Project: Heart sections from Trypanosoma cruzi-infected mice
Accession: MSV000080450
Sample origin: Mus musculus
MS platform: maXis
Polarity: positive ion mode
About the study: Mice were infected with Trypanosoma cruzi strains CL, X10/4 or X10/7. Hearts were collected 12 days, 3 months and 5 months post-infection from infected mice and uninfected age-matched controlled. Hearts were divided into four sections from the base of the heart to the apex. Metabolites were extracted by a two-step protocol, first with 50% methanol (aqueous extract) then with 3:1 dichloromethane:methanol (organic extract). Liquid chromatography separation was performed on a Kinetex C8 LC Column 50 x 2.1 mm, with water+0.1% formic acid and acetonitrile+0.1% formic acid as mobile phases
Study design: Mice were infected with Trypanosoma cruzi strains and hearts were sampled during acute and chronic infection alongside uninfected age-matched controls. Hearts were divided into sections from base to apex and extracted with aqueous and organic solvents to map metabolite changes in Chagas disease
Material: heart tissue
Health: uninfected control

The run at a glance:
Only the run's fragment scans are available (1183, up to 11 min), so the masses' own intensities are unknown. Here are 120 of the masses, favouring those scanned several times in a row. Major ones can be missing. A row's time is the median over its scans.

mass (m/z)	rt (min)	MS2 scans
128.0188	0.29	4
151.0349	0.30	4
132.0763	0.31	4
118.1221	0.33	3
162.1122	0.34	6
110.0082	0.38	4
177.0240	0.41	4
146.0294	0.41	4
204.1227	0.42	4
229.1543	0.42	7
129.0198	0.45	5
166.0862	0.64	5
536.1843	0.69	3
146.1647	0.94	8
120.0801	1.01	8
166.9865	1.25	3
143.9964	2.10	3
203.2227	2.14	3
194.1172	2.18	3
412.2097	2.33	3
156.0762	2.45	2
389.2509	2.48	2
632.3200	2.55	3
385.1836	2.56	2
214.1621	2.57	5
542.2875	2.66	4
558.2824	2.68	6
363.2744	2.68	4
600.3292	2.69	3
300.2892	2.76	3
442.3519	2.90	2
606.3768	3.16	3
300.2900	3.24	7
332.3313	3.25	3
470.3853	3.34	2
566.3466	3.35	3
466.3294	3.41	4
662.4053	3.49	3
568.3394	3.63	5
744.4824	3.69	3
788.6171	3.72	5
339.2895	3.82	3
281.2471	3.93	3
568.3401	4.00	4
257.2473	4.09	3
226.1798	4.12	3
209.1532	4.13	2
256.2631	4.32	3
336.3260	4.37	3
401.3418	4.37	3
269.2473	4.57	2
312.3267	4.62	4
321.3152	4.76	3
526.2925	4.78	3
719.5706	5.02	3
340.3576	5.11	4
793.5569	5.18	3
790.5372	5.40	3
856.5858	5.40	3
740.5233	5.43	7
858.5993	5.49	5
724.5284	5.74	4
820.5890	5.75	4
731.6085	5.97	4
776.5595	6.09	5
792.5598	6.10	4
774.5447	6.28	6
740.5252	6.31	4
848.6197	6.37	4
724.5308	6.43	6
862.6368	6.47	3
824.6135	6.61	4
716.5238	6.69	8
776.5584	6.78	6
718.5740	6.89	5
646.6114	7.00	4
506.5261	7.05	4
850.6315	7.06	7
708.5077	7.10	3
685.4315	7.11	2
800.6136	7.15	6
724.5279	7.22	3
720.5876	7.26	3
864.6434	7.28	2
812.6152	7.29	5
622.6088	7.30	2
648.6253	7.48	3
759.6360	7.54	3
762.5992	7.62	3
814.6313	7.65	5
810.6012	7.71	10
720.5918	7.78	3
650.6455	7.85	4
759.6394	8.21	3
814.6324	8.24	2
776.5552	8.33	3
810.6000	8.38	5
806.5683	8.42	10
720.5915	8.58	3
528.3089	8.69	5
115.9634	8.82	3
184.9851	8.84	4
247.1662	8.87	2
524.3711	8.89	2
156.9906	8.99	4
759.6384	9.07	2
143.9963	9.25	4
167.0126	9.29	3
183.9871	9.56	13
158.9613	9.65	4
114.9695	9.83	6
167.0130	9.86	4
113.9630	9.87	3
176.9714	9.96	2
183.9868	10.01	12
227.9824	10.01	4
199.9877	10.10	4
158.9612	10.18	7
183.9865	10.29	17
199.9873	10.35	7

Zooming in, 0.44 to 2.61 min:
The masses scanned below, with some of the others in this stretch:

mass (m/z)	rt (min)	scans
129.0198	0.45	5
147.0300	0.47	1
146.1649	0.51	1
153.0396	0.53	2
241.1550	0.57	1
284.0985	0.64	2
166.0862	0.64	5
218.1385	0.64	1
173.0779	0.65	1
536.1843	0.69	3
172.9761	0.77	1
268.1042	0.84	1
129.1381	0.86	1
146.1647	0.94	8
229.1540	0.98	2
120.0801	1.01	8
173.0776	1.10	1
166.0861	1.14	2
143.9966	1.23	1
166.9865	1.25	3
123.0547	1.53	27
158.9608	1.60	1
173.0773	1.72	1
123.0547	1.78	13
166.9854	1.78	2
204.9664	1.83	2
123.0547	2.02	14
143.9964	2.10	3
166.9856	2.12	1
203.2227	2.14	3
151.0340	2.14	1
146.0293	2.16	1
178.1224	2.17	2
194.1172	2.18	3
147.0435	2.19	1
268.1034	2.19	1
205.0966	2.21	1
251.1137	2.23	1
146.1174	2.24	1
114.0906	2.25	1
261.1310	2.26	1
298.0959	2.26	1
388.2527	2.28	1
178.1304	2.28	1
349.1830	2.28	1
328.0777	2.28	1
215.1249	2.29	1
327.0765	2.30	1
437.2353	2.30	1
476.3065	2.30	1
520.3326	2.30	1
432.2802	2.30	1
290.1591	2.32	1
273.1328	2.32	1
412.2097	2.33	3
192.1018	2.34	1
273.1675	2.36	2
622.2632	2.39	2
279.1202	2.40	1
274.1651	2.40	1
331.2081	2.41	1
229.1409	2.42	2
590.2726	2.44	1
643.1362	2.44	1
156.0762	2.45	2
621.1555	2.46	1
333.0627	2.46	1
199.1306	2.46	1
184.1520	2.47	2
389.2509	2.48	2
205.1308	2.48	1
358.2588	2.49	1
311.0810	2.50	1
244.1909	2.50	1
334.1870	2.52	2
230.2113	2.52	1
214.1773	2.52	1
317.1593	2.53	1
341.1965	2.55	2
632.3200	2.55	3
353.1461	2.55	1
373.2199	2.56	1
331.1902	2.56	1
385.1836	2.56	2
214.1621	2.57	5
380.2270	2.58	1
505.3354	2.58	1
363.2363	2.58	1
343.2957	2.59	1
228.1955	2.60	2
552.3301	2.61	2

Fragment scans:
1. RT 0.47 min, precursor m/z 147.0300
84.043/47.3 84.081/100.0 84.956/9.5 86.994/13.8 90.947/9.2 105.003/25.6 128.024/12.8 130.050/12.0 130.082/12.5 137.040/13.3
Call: Unknown.

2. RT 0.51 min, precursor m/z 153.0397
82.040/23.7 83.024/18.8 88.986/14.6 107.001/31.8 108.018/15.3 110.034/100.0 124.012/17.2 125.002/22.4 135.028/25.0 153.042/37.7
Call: C5H5N4O2+; most likely C5H4N4O2 as [M+H]+. No structure assigned. (p = 0.90).
Chance of each structure for C5H4N4O2 [M+H]+: 0.09 Oxypurinol, O=c1nc2[nH][nH]cc-2c(=O)[nH]1; 0.06 1,4-dihydro-[1,2,4]triazolo[1,5-a]pyrimidine-2,5-dione, O=c1ccn2[nH]c(=O)nc2[nH]1; 0.85 not listed
Peak formulas, by exact mass: m/z 135.028 C5H3N4O+; m/z 124.012 C4H2N3O2+; m/z 110.034 C4H4N3O+; m/z 108.018 C4H2N3O+; m/z 83.024 C3H3N2O+; m/z 82.040 C3H4N3+

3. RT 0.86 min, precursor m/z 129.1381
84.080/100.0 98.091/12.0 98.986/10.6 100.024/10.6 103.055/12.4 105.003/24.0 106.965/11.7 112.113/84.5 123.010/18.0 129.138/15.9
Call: C7H17N2+; most likely C7H16N2 as [M+H]+. No structure assigned. This scan alone may not settle the call. (p = 0.85).
Peak formulas, by exact mass: m/z 129.138 precursor; m/z 112.113 C7H14N+; m/z 84.080 C5H10N+

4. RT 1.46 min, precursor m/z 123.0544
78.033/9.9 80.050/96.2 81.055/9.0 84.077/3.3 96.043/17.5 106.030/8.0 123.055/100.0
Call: Best structure, with high confidence: Nicotinamide, NC(=O)c1cccnc1 (C6H6N2O, [M+H]+). (p = 0.90).
Chance of each structure for C6H6N2O [M+H]+: 0.90 Nicotinamide, NC(=O)c1cccnc1; 0.10 not listed
Peak formulas, by exact mass: m/z 123.055 precursor; m/z 106.030 C6H4NO+; m/z 96.043 C5H6NO+; m/z 80.050 C5H6N+; m/z 78.033 C5H4N+

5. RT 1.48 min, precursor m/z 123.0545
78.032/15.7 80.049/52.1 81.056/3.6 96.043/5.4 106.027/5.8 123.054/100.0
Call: Best structure, with high confidence: Nicotinamide, NC(=O)c1cccnc1 (C6H6N2O, [M+H]+). (p = 0.90). Class: Pyridines and derivatives.
Chance of each structure for C6H6N2O [M+H]+: 0.90 Nicotinamide, NC(=O)c1cccnc1; 0.10 not listed
Peak formulas, by exact mass: m/z 123.054 precursor; m/z 106.027 C6H4NO+; m/z 96.043 C5H6NO+; m/z 80.049 C5H6N+; m/z 78.032 C5H4N+

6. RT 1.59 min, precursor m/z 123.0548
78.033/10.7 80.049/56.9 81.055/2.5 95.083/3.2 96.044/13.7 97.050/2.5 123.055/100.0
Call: Best structure, with high confidence: Nicotinamide, NC(=O)c1cccnc1 (C6H6N2O, [M+H]+). (p = 0.90). Class: Pyridines and derivatives.
Chance of each structure for C6H6N2O [M+H]+: 0.90 Nicotinamide, NC(=O)c1cccnc1; 0.10 not listed
Peak formulas, by exact mass: m/z 123.055 precursor; m/z 96.044 C5H6NO+; m/z 80.049 C5H6N+; m/z 78.033 C5H4N+

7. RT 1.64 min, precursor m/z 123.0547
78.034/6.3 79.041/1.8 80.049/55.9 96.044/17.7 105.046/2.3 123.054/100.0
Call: Best structure, with high confidence: Nicotinamide, NC(=O)c1cccnc1 (C6H6N2O, [M+H]+). (p = 0.90).
Chance of each structure for C6H6N2O [M+H]+: 0.90 Nicotinamide, NC(=O)c1cccnc1; 0.10 not listed
Peak formulas, by exact mass: m/z 123.054 precursor; m/z 96.044 C5H6NO+; m/z 80.049 C5H6N+; m/z 78.034 C5H4N+

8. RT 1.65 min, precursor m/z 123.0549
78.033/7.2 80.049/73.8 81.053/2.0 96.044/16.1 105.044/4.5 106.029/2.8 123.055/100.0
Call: Best structure, with high confidence: Nicotinamide, NC(=O)c1cccnc1 (C6H6N2O, [M+H]+). (p = 0.91).
Chance of each structure for C6H6N2O [M+H]+: 0.91 Nicotinamide, NC(=O)c1cccnc1; 0.09 not listed
Peak formulas, by exact mass: m/z 123.055 precursor; m/z 105.044 C6H5N2+; m/z 96.044 C5H6NO+; m/z 80.049 C5H6N+; m/z 78.033 C5H4N+

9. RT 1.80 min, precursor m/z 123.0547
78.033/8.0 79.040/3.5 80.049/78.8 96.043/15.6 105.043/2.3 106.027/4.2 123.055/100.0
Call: Best structure, with high confidence: Nicotinamide, NC(=O)c1cccnc1 (C6H6N2O, [M+H]+). (p = 0.90). Class: Pyridines and derivatives.
Chance of each structure for C6H6N2O [M+H]+: 0.90 Nicotinamide, NC(=O)c1cccnc1; 0.10 not listed
Peak formulas, by exact mass: m/z 123.055 precursor; m/z 106.027 C6H4NO+; m/z 96.043 C5H6NO+; m/z 80.049 C5H6N+; m/z 78.033 C5H4N+

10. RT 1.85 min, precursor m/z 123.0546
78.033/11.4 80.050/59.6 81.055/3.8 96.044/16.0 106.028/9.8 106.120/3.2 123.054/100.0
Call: Best structure, with high confidence: Nicotinamide, NC(=O)c1cccnc1 (C6H6N2O, [M+H]+). (p = 0.90). Class: Pyridines and derivatives.
Chance of each structure for C6H6N2O [M+H]+: 0.90 Nicotinamide, NC(=O)c1cccnc1; 0.10 not listed
Peak formulas, by exact mass: m/z 123.054 precursor; m/z 106.028 C6H4NO+; m/z 96.044 C5H6NO+; m/z 80.050 C5H6N+; m/z 78.033 C5H4N+

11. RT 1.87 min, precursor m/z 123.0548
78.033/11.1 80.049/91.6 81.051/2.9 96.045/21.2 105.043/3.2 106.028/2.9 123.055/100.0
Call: Best structure, with high confidence: Nicotinamide, NC(=O)c1cccnc1 (C6H6N2O, [M+H]+). (p = 0.91). Class: Pyridines and derivatives.
Chance of each structure for C6H6N2O [M+H]+: 0.91 Nicotinamide, NC(=O)c1cccnc1; 0.09 not listed
Peak formulas, by exact mass: m/z 123.055 precursor; m/z 96.045 C5H6NO+; m/z 80.049 C5H6N+; m/z 78.033 C5H4N+

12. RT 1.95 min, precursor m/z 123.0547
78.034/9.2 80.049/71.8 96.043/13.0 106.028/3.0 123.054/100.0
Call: Best structure, with high confidence: Nicotinamide, NC(=O)c1cccnc1 (C6H6N2O, [M+H]+). (p = 0.90). Class: Pyridines and derivatives.
Chance of each structure for C6H6N2O [M+H]+: 0.90 Nicotinamide, NC(=O)c1cccnc1; 0.10 not listed
Peak formulas, by exact mass: m/z 123.054 precursor; m/z 106.028 C6H4NO+; m/z 96.043 C5H6NO+; m/z 80.049 C5H6N+; m/z 78.034 C5H4N+

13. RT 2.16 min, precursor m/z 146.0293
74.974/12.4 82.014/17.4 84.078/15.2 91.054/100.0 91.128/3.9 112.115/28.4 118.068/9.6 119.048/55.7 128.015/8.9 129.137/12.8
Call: Precursor loses CH2O2 + H2O to 82.014.

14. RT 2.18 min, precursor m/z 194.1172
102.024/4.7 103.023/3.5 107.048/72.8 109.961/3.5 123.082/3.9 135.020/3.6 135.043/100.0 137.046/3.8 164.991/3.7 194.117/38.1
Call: Ion formula C11H16NO2+; adduct and structure open. (p = 1.00).
Peak formulas, by exact mass: m/z 194.117 precursor; m/z 135.043 C8H7O2+; m/z 107.048 C7H7O+

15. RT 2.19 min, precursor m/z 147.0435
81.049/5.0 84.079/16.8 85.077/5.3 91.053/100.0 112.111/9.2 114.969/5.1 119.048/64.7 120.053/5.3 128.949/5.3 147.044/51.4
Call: Precursor loses CO to 119.048. Fragments with one fitting formula: 84.079 C5H10N+.

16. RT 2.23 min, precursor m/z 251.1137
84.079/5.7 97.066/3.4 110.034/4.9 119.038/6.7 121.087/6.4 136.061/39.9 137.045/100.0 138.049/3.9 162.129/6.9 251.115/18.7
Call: C11H15N4O3+; most likely C11H14N4O3 as [M+H]+. No structure assigned. (p = 0.81).
Chance of each structure for C11H14N4O3 [M+H]+: 0.19 CC1CC(n2cnc3c(=O)[nH]cnc32)OC1CO; 0.12 9-[(2S,5S)-5-ethyl-4-hydroxyoxolan-2-yl]-1H-purin-6-one, CCC1OC(n2cnc3c(=O)[nH]cnc32)CC1O; 0.09 Aristeromycin M, CC1CC(n2cnc3c(=O)[nH]cnc32)C(O)C1O; 0.09 CC1CC(CO)OC1n1cnc2c(=O)[nH]cnc21; 0.05 O=c1[nH]cnc2c1ncn2C1CC(CO)C1CO; 0.46 not listed
Peak formulas, by exact mass: m/z 251.115 precursor; m/z 137.045 C5H5N4O+; m/z 110.034 C4H4N3O+; m/z 84.079 C5H10N+

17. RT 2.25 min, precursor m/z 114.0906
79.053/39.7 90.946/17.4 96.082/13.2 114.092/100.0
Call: Ion formula C6H12NO+; adduct and structure open. (p = 0.91).
Peak formulas, by exact mass: m/z 114.092 precursor; m/z 79.053 C6H7+

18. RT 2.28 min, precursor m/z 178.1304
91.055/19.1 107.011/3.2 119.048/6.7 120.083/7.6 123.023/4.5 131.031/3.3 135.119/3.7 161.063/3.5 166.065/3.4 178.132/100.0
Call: Unknown.

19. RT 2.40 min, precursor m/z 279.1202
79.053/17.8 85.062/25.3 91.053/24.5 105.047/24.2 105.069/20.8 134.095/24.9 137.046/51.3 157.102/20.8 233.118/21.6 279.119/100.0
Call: Best ion formula, uncertain: C15H19O5+. This scan alone may not settle the call.

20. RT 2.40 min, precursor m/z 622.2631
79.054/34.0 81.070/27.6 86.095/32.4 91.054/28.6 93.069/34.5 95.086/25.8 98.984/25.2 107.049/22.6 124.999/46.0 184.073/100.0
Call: Fragments with one fitting formula: 95.086 C7H11+, 91.054 C7H7+, 86.095 C5H12N+, 81.070 C6H9+.

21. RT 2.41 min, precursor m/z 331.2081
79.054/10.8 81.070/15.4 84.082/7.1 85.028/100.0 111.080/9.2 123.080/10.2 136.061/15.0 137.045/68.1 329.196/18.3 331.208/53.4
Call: Fragments with one fitting formula: 84.082 C5H10N+, 81.070 C6H9+.

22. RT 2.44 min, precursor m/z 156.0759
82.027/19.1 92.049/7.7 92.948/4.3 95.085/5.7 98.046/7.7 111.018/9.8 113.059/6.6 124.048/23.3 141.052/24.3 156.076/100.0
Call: [M+H]+ of C6H9N3O2, probably 4-Amino-2,6-dimethoxypyrimidine, COc1cc(N)nc(OC)n1.

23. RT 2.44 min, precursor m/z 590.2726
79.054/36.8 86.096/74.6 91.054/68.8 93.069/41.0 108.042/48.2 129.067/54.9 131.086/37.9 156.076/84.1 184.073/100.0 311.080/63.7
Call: Tentative formulas, best first: C32H41NNaO8+, score 0.13. Fragments with one fitting formula: 86.096 C5H12N+, 79.054 C6H7+.

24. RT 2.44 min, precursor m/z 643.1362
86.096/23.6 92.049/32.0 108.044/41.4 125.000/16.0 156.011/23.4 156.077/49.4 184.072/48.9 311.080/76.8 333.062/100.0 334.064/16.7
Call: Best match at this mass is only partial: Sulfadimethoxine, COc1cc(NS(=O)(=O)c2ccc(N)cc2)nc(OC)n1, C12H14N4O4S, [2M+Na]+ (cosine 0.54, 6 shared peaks). Fragments with one fitting formula: 86.096 C5H12N+.

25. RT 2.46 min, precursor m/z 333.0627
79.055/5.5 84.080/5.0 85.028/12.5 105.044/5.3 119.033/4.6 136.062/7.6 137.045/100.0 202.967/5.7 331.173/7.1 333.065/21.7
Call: [M+Na]+ of C12H14N4O4S, probably Sulfadimethoxine, COc1cc(NS(=O)(=O)c2ccc(N)cc2)nc(OC)n1. Another ion of the same compound would help confirm this. (p = 0.73).
Peak formulas, by exact mass: m/z 137.045 C5H5N4O+; m/z 105.044 C6H5N2+; m/z 85.028 C4H5O2+; m/z 84.080 C5H10N+; m/z 79.055 C6H7+

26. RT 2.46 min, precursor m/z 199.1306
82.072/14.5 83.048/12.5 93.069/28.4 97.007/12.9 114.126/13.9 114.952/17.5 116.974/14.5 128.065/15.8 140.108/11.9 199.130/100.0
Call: Best ion formula, uncertain: C11H19O3+. This scan alone may not settle the call.

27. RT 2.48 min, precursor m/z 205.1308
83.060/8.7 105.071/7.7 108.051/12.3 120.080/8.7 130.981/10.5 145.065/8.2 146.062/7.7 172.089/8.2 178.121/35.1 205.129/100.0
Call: No confident match or formula.

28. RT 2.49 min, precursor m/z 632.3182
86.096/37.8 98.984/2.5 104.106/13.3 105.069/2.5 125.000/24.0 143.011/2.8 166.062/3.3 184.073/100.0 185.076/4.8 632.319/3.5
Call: Fragments with one fitting formula: 104.106 C5H14NO+, 86.096 C5H12N+.

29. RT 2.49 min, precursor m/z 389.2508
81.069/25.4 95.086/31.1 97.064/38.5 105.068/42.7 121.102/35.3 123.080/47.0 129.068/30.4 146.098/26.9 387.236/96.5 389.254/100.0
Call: Fragments with one fitting formula: 121.102 C9H13+, 95.086 C7H11+.

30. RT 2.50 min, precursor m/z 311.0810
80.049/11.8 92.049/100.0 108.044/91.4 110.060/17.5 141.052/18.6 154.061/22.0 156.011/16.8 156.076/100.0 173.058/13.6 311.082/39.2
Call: Comes out with scan 25, and the two masses fit one molecule, C12H14N4O4S, as [M+Na]+ there and [M+H]+ here. Putatively Sulfadimethoxine (C12H14N4O4S, [M+H]+): COc1nc(NS(=O)(=O)c2ccc(N)cc2)cc(OC)n1. (Benzene and substituted derivatives).
Peak formulas, by exact mass: m/z 311.082 precursor; m/z 156.076 C6H10N3O2+ (piece *Nc1cc(OC)nc(OC)n1); m/z 156.011 C6H6NO2S+ (piece *S(=O)(=O)c1ccc(N)cc1); m/z 154.061 C6H8N3O2+ (piece *Nc1cc(OC)nc(OC)n1); m/z 108.044 C6H6NO+; m/z 92.049 C6H6N+ (piece *c1ccc(N)cc1); m/z 80.049 C5H6N+

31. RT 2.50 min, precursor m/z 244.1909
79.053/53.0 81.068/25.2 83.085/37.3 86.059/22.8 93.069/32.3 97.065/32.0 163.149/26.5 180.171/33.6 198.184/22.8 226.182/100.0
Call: Ion formula C13H26NO3+; adduct and structure open. (p = 0.98).
Peak formulas, by exact mass: m/z 198.184 C12H24NO+; m/z 97.065 C6H9O+; m/z 93.069 C7H9+; m/z 86.059 C4H8NO+; m/z 83.085 C6H11+; m/z 81.068 C6H9+; m/z 79.053 C6H7+

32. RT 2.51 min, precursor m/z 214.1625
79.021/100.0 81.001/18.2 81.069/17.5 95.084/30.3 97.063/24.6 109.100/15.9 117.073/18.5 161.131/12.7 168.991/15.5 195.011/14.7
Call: No annotation.

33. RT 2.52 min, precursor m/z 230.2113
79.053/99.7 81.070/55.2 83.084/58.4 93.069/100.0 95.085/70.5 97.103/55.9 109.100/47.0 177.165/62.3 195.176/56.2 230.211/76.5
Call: Ion formula C13H28NO2+; adduct and structure open. This scan alone may not settle the call. (p = 0.91).
Peak formulas, by exact mass: m/z 230.211 precursor; m/z 177.165 C13H21+; m/z 109.100 C8H13+; m/z 95.085 C7H11+; m/z 93.069 C7H9+; m/z 83.084 C6H11+; m/z 81.070 C6H9+; m/z 79.053 C6H7+

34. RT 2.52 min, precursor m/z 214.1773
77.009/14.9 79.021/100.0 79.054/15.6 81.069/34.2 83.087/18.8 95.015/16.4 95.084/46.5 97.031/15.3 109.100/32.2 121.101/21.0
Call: No confident match or formula.

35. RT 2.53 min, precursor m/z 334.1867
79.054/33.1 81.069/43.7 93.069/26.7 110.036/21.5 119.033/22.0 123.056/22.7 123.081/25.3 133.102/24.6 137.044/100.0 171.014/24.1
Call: Fragments with one fitting formula: 123.081 C8H11O+, 79.054 C6H7+.

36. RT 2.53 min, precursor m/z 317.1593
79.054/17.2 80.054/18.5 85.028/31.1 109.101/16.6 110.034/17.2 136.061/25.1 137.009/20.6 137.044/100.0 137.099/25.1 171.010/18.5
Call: Best ion formula, uncertain: C15H25O7+. Another ion of the same compound would help confirm this. (p = 0.55).
Peak formulas, by exact mass: m/z 137.044 C4H9O5+; m/z 137.009 C3H5O6+; m/z 109.101 C8H13+; m/z 85.028 C4H5O2+; m/z 79.054 C6H7+

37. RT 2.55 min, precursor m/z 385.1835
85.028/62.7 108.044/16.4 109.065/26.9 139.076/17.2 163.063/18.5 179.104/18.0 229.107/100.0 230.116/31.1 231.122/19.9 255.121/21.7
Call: Not annotated.

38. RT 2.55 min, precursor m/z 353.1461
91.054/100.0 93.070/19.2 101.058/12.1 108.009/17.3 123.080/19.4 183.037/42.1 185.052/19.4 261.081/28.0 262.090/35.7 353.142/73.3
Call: Best ion formula, uncertain: C25H22P+.

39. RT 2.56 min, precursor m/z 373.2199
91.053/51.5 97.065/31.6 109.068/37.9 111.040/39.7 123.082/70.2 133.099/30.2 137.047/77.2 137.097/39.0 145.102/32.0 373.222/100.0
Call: Best ion formula, uncertain: C19H33O7+. This scan alone may not settle the call.

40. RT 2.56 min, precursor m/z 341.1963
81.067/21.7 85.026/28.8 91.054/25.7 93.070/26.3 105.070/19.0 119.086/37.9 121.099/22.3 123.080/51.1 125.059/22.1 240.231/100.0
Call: Best ion formula, uncertain: C18H29O6+. Another ion of the same compound would help confirm this. (p = 0.73).
Peak formulas, by exact mass: m/z 125.059 C7H9O2+; m/z 123.080 C8H11O+; m/z 121.099 C9H13+; m/z 119.086 C9H11+; m/z 105.070 C8H9+; m/z 93.070 C7H9+; m/z 91.054 C7H7+

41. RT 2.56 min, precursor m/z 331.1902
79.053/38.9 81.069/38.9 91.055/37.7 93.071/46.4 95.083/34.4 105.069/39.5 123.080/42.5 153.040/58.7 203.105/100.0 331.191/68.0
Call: Best ion formula, uncertain: C20H27O4+. (p = 0.84).
Peak formulas, by exact mass: m/z 331.191 precursor; m/z 203.105 C13H15O2+; m/z 123.080 C8H11O+; m/z 105.069 C8H9+; m/z 93.071 C7H9+; m/z 91.055 C7H7+; m/z 81.069 C6H9+; m/z 79.053 C6H7+

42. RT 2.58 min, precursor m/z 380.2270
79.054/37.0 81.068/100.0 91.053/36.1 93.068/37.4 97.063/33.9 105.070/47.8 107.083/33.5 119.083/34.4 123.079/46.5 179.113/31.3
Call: Best ion formula, uncertain: C17H34NO8+. This scan alone may not settle the call. (p = 0.77).
Peak formulas, by exact mass: m/z 123.079 C8H11O+; m/z 105.070 C8H9+; m/z 97.063 C6H9O+; m/z 91.053 C7H7+; m/z 81.068 C6H9+; m/z 79.054 C6H7+

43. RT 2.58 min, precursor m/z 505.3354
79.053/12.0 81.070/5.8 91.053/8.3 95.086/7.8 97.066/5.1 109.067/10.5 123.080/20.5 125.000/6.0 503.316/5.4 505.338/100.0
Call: Fragments with one fitting formula: 97.066 C6H9O+, 95.086 C7H11+, 81.070 C6H9+.

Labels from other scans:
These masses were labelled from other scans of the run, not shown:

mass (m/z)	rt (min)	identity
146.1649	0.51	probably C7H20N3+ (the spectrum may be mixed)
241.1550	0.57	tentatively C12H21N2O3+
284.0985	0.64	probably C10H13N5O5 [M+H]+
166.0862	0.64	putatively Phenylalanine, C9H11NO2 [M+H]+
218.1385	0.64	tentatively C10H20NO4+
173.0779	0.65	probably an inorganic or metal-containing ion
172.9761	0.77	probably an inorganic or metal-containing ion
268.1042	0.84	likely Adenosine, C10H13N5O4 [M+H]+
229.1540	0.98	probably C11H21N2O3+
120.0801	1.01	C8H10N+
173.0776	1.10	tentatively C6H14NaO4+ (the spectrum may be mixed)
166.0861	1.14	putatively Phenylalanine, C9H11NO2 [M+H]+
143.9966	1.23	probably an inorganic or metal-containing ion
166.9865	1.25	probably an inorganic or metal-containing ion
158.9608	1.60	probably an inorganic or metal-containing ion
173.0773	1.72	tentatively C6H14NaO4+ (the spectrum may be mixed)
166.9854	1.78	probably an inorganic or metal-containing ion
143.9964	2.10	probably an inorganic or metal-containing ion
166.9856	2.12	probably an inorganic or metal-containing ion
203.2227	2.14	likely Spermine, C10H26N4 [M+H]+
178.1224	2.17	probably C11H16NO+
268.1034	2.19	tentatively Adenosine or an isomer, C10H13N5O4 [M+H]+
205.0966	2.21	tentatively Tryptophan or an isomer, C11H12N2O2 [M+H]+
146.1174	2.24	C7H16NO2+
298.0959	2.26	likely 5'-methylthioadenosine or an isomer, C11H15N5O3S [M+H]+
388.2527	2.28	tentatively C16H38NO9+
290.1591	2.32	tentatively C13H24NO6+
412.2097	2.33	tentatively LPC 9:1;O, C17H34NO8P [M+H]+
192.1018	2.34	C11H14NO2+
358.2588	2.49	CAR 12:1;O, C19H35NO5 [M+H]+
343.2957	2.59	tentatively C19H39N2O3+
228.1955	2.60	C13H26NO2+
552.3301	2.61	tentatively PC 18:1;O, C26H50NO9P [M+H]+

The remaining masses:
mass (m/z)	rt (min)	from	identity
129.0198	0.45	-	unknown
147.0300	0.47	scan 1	unknown
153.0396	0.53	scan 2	probably C5H4N4O2 [M+H]+
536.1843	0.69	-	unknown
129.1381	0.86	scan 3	probably C7H16N2 [M+H]+
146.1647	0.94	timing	probably [M+NH4]+ of the molecule that gives 129.1381 (C7H16N2)
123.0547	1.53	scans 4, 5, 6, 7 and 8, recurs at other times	Nicotinamide, C6H6N2O [M+H]+ (perhaps background, or a peak's tail)
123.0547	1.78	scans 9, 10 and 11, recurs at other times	Nicotinamide, C6H6N2O [M+H]+ (perhaps background, or a peak's tail)
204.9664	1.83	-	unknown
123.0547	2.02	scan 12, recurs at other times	Nicotinamide, C6H6N2O [M+H]+ (perhaps background, or a peak's tail)
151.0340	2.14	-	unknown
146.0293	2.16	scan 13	unknown
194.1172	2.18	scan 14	C11H16NO2+
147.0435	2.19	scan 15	unknown
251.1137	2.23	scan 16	probably C11H14N4O3 [M+H]+
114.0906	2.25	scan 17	C6H12NO+
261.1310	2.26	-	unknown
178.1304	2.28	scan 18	unknown
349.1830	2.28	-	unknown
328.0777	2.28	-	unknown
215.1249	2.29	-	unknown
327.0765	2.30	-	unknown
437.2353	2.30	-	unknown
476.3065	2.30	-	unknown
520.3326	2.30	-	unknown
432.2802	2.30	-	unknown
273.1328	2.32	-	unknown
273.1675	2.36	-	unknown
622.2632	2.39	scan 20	unknown
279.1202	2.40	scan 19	tentatively C15H19O5+
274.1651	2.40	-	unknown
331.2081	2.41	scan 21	unknown
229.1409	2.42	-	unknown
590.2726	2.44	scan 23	unknown
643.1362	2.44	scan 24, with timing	probably [2M+Na]+ of the molecule that gives 311.0810 (putatively Sulfadimethoxine), often an added standard
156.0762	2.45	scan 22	likely 4-Amino-2,6-dimethoxypyrimidine, C6H9N3O2 [M+H]+
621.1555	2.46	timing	probably [2M+H]+ of the molecule that gives 311.0810 (putatively Sulfadimethoxine), often an added standard
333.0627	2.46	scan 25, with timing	probably [M+Na]+ of the molecule that gives 311.0810 (putatively Sulfadimethoxine), often an added standard
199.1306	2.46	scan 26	tentatively C11H19O3+
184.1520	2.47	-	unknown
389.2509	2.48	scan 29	unknown
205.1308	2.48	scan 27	unknown
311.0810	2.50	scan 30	putatively Sulfadimethoxine, C12H14N4O4S [M+H]+, often an added standard
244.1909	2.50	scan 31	C13H26NO3+
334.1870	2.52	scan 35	unknown
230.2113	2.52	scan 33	probably C13H28NO2+
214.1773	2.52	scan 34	unknown
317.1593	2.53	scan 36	tentatively C15H25O7+
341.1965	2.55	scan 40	tentatively C18H29O6+
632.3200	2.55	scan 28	unknown
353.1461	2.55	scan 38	tentatively C25H22P+
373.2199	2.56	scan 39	tentatively C19H33O7+
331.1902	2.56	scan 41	tentatively C20H27O4+
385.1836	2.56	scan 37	unknown
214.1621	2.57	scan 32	unknown
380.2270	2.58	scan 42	tentatively C17H34NO8+
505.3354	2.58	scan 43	unknown
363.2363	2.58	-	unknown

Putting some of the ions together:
- At 0.86 min, 2 masses probably come from one molecule, C7H16N2: 129.1381 [M+H]+ and 146.1647 [M+NH4]+.
- At 2.50 min, 4 masses probably come from one molecule, putatively Sulfadimethoxine (C12H14N4O4S), often an added standard: 311.0810 [M+H]+, 333.0627 [M+Na]+, 621.1555 [2M+H]+ and 643.1362 [2M+Na]+.